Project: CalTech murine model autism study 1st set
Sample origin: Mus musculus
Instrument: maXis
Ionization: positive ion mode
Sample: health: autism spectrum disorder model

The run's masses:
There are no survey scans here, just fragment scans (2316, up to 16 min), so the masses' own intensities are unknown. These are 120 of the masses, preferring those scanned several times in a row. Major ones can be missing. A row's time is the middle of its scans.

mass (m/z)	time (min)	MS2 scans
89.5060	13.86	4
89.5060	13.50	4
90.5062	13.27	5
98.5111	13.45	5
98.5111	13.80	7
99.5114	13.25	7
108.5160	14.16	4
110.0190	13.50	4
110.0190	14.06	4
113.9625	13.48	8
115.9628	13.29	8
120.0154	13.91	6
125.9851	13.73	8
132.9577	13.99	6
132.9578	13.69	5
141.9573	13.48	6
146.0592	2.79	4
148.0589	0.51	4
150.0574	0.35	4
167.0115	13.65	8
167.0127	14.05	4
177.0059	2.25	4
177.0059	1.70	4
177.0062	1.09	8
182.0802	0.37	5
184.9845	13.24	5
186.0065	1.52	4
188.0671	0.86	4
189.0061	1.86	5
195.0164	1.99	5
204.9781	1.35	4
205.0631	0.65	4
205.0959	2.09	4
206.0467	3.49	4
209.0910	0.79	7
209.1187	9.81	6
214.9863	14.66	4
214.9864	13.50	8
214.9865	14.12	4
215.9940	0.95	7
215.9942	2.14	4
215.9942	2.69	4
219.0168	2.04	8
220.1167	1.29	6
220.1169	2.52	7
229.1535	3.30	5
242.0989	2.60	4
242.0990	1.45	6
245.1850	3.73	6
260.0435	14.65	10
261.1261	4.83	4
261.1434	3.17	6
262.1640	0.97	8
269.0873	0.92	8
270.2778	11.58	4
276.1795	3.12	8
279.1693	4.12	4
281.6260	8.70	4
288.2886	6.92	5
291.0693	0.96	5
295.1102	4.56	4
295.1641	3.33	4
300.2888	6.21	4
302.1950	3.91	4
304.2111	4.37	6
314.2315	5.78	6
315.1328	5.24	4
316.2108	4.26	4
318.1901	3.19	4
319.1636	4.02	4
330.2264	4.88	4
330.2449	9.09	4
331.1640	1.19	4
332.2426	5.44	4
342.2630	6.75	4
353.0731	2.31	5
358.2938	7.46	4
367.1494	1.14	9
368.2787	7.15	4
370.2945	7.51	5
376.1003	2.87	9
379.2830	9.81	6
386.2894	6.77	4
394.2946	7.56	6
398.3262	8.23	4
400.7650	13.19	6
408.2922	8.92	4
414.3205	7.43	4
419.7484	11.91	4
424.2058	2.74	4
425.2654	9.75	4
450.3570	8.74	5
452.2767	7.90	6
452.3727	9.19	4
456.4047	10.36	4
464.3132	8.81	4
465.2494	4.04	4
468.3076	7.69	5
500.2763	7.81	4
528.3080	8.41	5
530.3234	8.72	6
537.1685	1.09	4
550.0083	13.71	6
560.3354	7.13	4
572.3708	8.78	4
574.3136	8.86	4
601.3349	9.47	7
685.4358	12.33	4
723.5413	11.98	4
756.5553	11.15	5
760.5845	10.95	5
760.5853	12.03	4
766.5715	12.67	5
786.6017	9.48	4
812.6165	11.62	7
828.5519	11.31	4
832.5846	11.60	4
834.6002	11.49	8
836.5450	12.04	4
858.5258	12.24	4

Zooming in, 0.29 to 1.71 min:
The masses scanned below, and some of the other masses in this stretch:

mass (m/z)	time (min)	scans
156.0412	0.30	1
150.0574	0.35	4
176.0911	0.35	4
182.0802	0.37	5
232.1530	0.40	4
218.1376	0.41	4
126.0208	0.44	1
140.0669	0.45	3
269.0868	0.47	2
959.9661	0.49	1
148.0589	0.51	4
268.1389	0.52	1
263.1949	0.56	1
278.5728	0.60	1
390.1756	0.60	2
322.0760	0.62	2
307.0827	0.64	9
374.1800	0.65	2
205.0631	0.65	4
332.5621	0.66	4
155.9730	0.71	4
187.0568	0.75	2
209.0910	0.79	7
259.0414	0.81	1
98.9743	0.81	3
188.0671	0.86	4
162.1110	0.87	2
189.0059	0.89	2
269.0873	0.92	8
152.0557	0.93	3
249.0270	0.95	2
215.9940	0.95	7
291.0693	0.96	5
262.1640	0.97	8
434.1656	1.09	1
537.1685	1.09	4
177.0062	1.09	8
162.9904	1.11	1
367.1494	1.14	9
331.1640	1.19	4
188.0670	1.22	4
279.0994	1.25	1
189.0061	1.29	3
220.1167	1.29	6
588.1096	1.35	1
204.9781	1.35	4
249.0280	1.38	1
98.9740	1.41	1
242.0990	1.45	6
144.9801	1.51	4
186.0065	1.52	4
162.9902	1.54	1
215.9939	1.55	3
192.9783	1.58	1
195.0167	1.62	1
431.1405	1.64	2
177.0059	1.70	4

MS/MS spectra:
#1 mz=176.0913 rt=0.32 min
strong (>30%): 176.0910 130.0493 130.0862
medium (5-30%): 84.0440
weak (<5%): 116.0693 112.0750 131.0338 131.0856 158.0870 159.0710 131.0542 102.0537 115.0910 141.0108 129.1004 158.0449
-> [M+H]+ of C7H13NO4, probably Poly(gamma-ethyl L-glutamate), CCOC(=O)CCC(N)C(=O)O. Class: Carboxylic acids and derivatives.
Chance of each structure for C7H13NO4 [M+H]+:
Poly(gamma-ethyl L-glutamate), CCOC(=O)CCC(N)C(=O)O 0.73
none of these 0.27
Peaks:
84.0440 = C4H6NO+ (C3H8O3 lost)
102.0537 = C4H8NO2+ (C3H6O2 lost)
112.0750 = C6H10NO+ (CH2O2 + H2O lost)
116.0693 = C5H10NO2+ (C2H4O2 lost)
130.0493 = C5H8NO3+ (C2H6O lost)
130.0862 = C6H12NO2+ (CH2O2 lost)
131.0338 = C5H7O4+ (C2H7N lost)
176.0910 = precursor

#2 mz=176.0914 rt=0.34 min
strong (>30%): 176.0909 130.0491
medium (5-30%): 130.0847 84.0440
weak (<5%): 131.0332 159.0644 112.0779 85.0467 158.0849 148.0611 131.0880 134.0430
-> [M+H]+ of C7H13NO4, probably Poly(gamma-ethyl L-glutamate), CCOC(=O)CCC(N)C(=O)O. Class: Carboxylic acids and derivatives.
Chance of each structure for C7H13NO4 [M+H]+:
Poly(gamma-ethyl L-glutamate), CCOC(=O)CCC(N)C(=O)O 0.75
none of these 0.25
Peaks:
84.0440 = C4H6NO+ (C3H8O3 lost)
130.0491 = C5H8NO3+ (C2H6O lost)
130.0847 = C6H12NO2+ (CH2O2 lost)
131.0332 = C5H7O4+ (C2H7N lost)
159.0644 = C7H11O4+ (NH3 lost)
176.0909 = precursor

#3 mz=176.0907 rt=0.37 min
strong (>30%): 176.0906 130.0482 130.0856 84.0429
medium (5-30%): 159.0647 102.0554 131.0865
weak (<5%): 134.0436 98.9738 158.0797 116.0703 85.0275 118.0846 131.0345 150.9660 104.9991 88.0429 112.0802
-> [M+H]+ of C7H13NO4, probably Poly(gamma-ethyl L-glutamate), CCOC(=O)CCC(N)C(=O)O. Class: Carboxylic acids and derivatives.
Chance of each structure for C7H13NO4 [M+H]+:
Poly(gamma-ethyl L-glutamate), CCOC(=O)CCC(N)C(=O)O 0.74
none of these 0.26
Peaks:
84.0429 = C4H6NO+ (C3H8O3 lost)
85.0275 = C4H5O2+ (C3H9NO2 lost)
116.0703 = C5H10NO2+ (C2H4O2 lost)
118.0846 = C5H12NO2+ (C2H2O2 lost)
130.0482 = C5H8NO3+ (C2H6O lost)
130.0856 = C6H12NO2+ (CH2O2 lost)
134.0436 = C4H8NO4+ (C3H6 lost)
158.0797 = C7H12NO3+ (H2O lost)
159.0647 = C7H11O4+ (NH3 lost)
176.0906 = precursor

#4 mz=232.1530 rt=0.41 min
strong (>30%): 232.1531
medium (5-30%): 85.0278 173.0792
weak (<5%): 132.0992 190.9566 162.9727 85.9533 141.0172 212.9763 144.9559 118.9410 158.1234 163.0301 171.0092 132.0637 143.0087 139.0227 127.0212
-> Best ion formula, uncertain: C11H22NO4+.
Peaks:
85.0278 = C4H5O2+
132.0637 = C5H10NO3+
173.0792 = C8H13O4+ (C3H9N lost)
232.1531 = precursor

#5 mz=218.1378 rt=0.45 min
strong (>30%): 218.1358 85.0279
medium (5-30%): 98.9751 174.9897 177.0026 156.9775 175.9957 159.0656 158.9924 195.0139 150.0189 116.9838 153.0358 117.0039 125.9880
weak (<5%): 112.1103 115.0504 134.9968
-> Best ion formula, uncertain: C10H20NO4+.

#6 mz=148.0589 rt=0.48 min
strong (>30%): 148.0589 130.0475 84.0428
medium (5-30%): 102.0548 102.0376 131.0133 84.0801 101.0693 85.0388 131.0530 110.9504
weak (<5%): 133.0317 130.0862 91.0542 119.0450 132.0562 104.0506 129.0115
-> Mass differences fit H2O to 130.0475, CH2O2 + H2O to 84.0428. Small ions: 102.0548 C4H8NO2+, 85.0388 C3H5N2O+.

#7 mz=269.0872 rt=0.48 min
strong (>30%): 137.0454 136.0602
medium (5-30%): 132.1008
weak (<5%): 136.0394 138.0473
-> [M+H]+ of C10H12N4O5, probably Inosine, O=c1nc[nH]c2c1ncn2C1OC(CO)C(O)C1O. Class: Purine nucleosides.
Chance of each structure for C10H12N4O5 [M+H]+:
Inosine, O=c1nc[nH]c2c1ncn2C1OC(CO)C(O)C1O 0.88
none of these 0.12
Peaks:
136.0602 = C4H10NO4+
137.0454 = C5H5N4O+

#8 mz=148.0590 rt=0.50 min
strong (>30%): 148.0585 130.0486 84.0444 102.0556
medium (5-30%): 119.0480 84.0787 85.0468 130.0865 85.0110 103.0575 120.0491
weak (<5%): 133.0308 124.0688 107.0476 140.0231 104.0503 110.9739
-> Mass differences fit H2O to 130.0486. Small ions: 130.0486 C5H8NO3+, 84.0444 C4H6NO+. Often a marker: 84.0444 (glutamate or glutamine fragment); isomers are possible.

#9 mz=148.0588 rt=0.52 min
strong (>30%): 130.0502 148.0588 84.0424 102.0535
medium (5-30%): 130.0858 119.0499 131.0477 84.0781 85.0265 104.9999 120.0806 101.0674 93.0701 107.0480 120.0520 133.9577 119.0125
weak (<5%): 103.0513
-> Mass differences fit CH2O2 to 102.0535, CH2O2 + H2O to 84.0424. Small ions: 102.0535 C4H8NO2+.

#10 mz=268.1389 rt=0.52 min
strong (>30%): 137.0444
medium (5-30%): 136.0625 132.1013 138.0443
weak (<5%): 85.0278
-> Likely formula C11H17N5O3 ([M+H]+, ion C11H18N5O3+). Class: Carboxylic acids and derivatives.
Peaks:
132.1013 = C6H14NO2+
136.0625 = C7H8N2O+•
137.0444 = C5H5N4O+

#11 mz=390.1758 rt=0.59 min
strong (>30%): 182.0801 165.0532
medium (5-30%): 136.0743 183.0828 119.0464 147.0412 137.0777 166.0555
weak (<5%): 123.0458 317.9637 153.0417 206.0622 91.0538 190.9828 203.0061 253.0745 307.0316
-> No confident match or formula.

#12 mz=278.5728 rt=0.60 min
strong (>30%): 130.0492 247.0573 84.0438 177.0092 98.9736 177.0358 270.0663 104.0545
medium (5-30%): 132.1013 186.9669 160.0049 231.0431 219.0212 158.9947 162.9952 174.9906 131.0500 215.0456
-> Unassigned.

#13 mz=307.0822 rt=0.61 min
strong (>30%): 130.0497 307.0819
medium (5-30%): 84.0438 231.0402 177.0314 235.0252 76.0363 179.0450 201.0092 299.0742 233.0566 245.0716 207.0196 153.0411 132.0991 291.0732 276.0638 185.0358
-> Small ions: 130.0497 C5H8NO3+, 84.0438 C4H6NO+. Often a marker: 84.0438 (glutamate or glutamine fragment); isomers are possible.

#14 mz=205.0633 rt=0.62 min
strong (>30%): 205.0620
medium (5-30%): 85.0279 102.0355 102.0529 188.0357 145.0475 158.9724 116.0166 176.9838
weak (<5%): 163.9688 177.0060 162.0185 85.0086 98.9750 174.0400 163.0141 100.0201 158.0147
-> Composition C7H13N2O3S+; not identified further. A better scan would help confirm this.

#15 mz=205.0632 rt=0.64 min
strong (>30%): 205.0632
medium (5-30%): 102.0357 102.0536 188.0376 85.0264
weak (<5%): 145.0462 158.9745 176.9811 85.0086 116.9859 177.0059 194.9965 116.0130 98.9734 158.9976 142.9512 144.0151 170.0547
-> Composition C7H13N2O3S+; not identified further. A better scan would help confirm this.

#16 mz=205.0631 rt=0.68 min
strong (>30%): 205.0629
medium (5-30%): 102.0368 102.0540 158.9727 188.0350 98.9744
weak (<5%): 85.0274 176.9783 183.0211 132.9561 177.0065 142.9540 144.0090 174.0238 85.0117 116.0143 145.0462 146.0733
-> Likely formula C7H12N2O3S ([M+H]+, ion C7H13N2O3S+). Class: Carboxylic acids and derivatives. A better scan would help confirm this.
Chance of each structure for C7H12N2O3S [M+H]+:
2-[(2-methyl-1,3-thiazolidine-4-carbonyl)amino]acetic acid, CC1NC(C(=O)NCC(=O)O)CS1 0.27
none of these 0.73
Peaks:
85.0274 = C4H5O2+
102.0368 = C4H8NS+
102.0540 = C4H8NO2+
205.0629 = precursor

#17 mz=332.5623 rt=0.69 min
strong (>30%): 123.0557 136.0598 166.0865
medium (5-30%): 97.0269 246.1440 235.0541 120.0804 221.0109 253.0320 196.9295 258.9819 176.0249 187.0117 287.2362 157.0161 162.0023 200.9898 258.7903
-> Small ions: 120.0804 C8H10N+.

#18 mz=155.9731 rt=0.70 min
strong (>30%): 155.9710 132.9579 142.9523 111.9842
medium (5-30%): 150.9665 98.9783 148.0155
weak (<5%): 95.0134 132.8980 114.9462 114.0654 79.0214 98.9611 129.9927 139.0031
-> Likely inorganic or metal-containing ion.

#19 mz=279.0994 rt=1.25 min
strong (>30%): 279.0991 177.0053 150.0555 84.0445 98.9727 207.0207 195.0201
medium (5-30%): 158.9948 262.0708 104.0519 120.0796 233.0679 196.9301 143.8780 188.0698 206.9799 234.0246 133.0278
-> Best ion formula, uncertain: C10H19N2O5S+. A better scan would help confirm this.

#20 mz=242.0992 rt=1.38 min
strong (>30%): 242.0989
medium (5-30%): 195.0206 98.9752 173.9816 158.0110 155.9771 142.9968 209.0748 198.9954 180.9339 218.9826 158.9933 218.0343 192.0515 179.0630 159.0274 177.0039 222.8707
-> Composition C9H17NNaO5+; not identified further. Another ion of the same compound would help confirm this.

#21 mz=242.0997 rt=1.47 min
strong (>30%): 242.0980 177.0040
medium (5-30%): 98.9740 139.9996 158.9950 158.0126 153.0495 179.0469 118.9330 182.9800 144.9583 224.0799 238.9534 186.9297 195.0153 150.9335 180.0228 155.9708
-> Best ion formula, uncertain: C9H17NNaO5+. Another ion of the same compound would help confirm this. Much of the strong signal is not assigned to this ion.

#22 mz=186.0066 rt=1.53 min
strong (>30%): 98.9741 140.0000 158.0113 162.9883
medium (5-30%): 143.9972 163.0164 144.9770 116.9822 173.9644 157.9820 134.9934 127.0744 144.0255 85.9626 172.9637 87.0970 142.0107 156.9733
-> Probably not a sample metabolite as such: calcium adduct ion, CaC6H7N2ONa+.

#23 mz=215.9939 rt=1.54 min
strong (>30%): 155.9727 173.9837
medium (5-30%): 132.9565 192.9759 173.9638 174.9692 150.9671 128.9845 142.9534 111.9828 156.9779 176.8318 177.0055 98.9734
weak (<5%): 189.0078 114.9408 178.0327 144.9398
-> Likely inorganic or metal-containing ion.

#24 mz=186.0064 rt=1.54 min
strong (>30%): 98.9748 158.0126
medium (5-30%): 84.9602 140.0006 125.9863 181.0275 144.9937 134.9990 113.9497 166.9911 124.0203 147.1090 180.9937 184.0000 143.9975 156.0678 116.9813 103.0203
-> Probably not a sample metabolite as such: calcium adduct ion, CaC6H7N2ONa+.

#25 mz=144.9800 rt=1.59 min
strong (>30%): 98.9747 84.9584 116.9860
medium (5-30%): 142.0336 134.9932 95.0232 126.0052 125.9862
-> Likely inorganic or metal-containing ion.

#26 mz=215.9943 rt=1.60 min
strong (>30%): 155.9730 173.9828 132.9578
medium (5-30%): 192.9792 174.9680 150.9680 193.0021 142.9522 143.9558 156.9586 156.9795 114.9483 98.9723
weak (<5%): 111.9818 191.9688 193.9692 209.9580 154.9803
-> Likely inorganic or metal-containing ion.

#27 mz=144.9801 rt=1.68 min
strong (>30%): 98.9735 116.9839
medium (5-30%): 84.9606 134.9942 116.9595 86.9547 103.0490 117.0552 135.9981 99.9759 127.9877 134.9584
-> Likely inorganic or metal-containing ion.

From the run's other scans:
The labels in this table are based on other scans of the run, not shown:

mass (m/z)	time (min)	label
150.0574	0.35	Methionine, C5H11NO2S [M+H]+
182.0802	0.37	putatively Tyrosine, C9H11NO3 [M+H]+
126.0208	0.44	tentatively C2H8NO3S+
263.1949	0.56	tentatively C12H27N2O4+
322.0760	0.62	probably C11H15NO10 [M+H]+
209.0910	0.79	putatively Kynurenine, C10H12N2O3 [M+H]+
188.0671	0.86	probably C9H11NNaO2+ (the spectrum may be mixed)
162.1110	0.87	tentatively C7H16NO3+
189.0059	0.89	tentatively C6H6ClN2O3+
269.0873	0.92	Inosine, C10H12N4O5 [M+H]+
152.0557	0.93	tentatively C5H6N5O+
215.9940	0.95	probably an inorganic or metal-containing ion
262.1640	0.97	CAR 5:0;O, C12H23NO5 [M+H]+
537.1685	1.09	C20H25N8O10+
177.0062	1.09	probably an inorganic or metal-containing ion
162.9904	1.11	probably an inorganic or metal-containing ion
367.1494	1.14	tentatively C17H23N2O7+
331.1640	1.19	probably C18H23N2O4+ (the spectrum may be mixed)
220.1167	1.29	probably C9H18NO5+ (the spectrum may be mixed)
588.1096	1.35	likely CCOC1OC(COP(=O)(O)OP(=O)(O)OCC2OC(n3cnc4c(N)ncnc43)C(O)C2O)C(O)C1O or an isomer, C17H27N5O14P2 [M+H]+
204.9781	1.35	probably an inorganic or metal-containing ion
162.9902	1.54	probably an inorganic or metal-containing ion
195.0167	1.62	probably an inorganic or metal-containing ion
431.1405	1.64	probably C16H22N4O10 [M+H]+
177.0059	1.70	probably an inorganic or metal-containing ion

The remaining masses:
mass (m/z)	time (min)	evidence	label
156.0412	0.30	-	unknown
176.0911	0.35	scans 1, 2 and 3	likely Poly(gamma-ethyl L-glutamate), C7H13NO4 [M+H]+
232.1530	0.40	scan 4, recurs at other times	tentatively C11H22NO4+ (perhaps background, or a peak's tail)
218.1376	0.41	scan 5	tentatively C10H20NO4+
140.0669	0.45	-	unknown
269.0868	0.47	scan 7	likely Inosine, C10H12N4O5 [M+H]+
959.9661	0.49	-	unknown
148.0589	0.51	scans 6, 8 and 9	unknown
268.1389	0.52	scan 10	probably C11H17N5O3 [M+H]+
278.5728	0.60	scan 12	unknown
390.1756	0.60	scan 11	unknown
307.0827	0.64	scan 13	unknown
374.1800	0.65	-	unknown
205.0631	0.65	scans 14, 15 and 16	probably C7H12N2O3S [M+H]+
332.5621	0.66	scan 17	unknown
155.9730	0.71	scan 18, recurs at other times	probably an inorganic or metal-containing ion (perhaps background, or a peak's tail)
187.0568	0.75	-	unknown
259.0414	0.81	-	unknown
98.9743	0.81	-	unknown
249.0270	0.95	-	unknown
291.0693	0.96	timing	probably [M+Na]+ of the molecule that gives 269.0873 (Inosine)
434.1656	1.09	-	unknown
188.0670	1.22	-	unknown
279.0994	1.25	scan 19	tentatively C10H19N2O5S+
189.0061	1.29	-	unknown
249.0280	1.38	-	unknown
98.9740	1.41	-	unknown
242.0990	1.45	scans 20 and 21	probably C9H17NNaO5+
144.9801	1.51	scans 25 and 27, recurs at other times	probably an inorganic or metal-containing ion (perhaps background, or a peak's tail)
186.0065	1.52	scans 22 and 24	probably a calcium adduct ion
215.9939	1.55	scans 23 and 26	probably an inorganic or metal-containing ion
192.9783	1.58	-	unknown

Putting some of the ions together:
- At 0.92 min, 2 masses probably come from one molecule, Inosine (C10H12N4O5): 269.0873 [M+H]+ and 291.0693 [M+Na]+.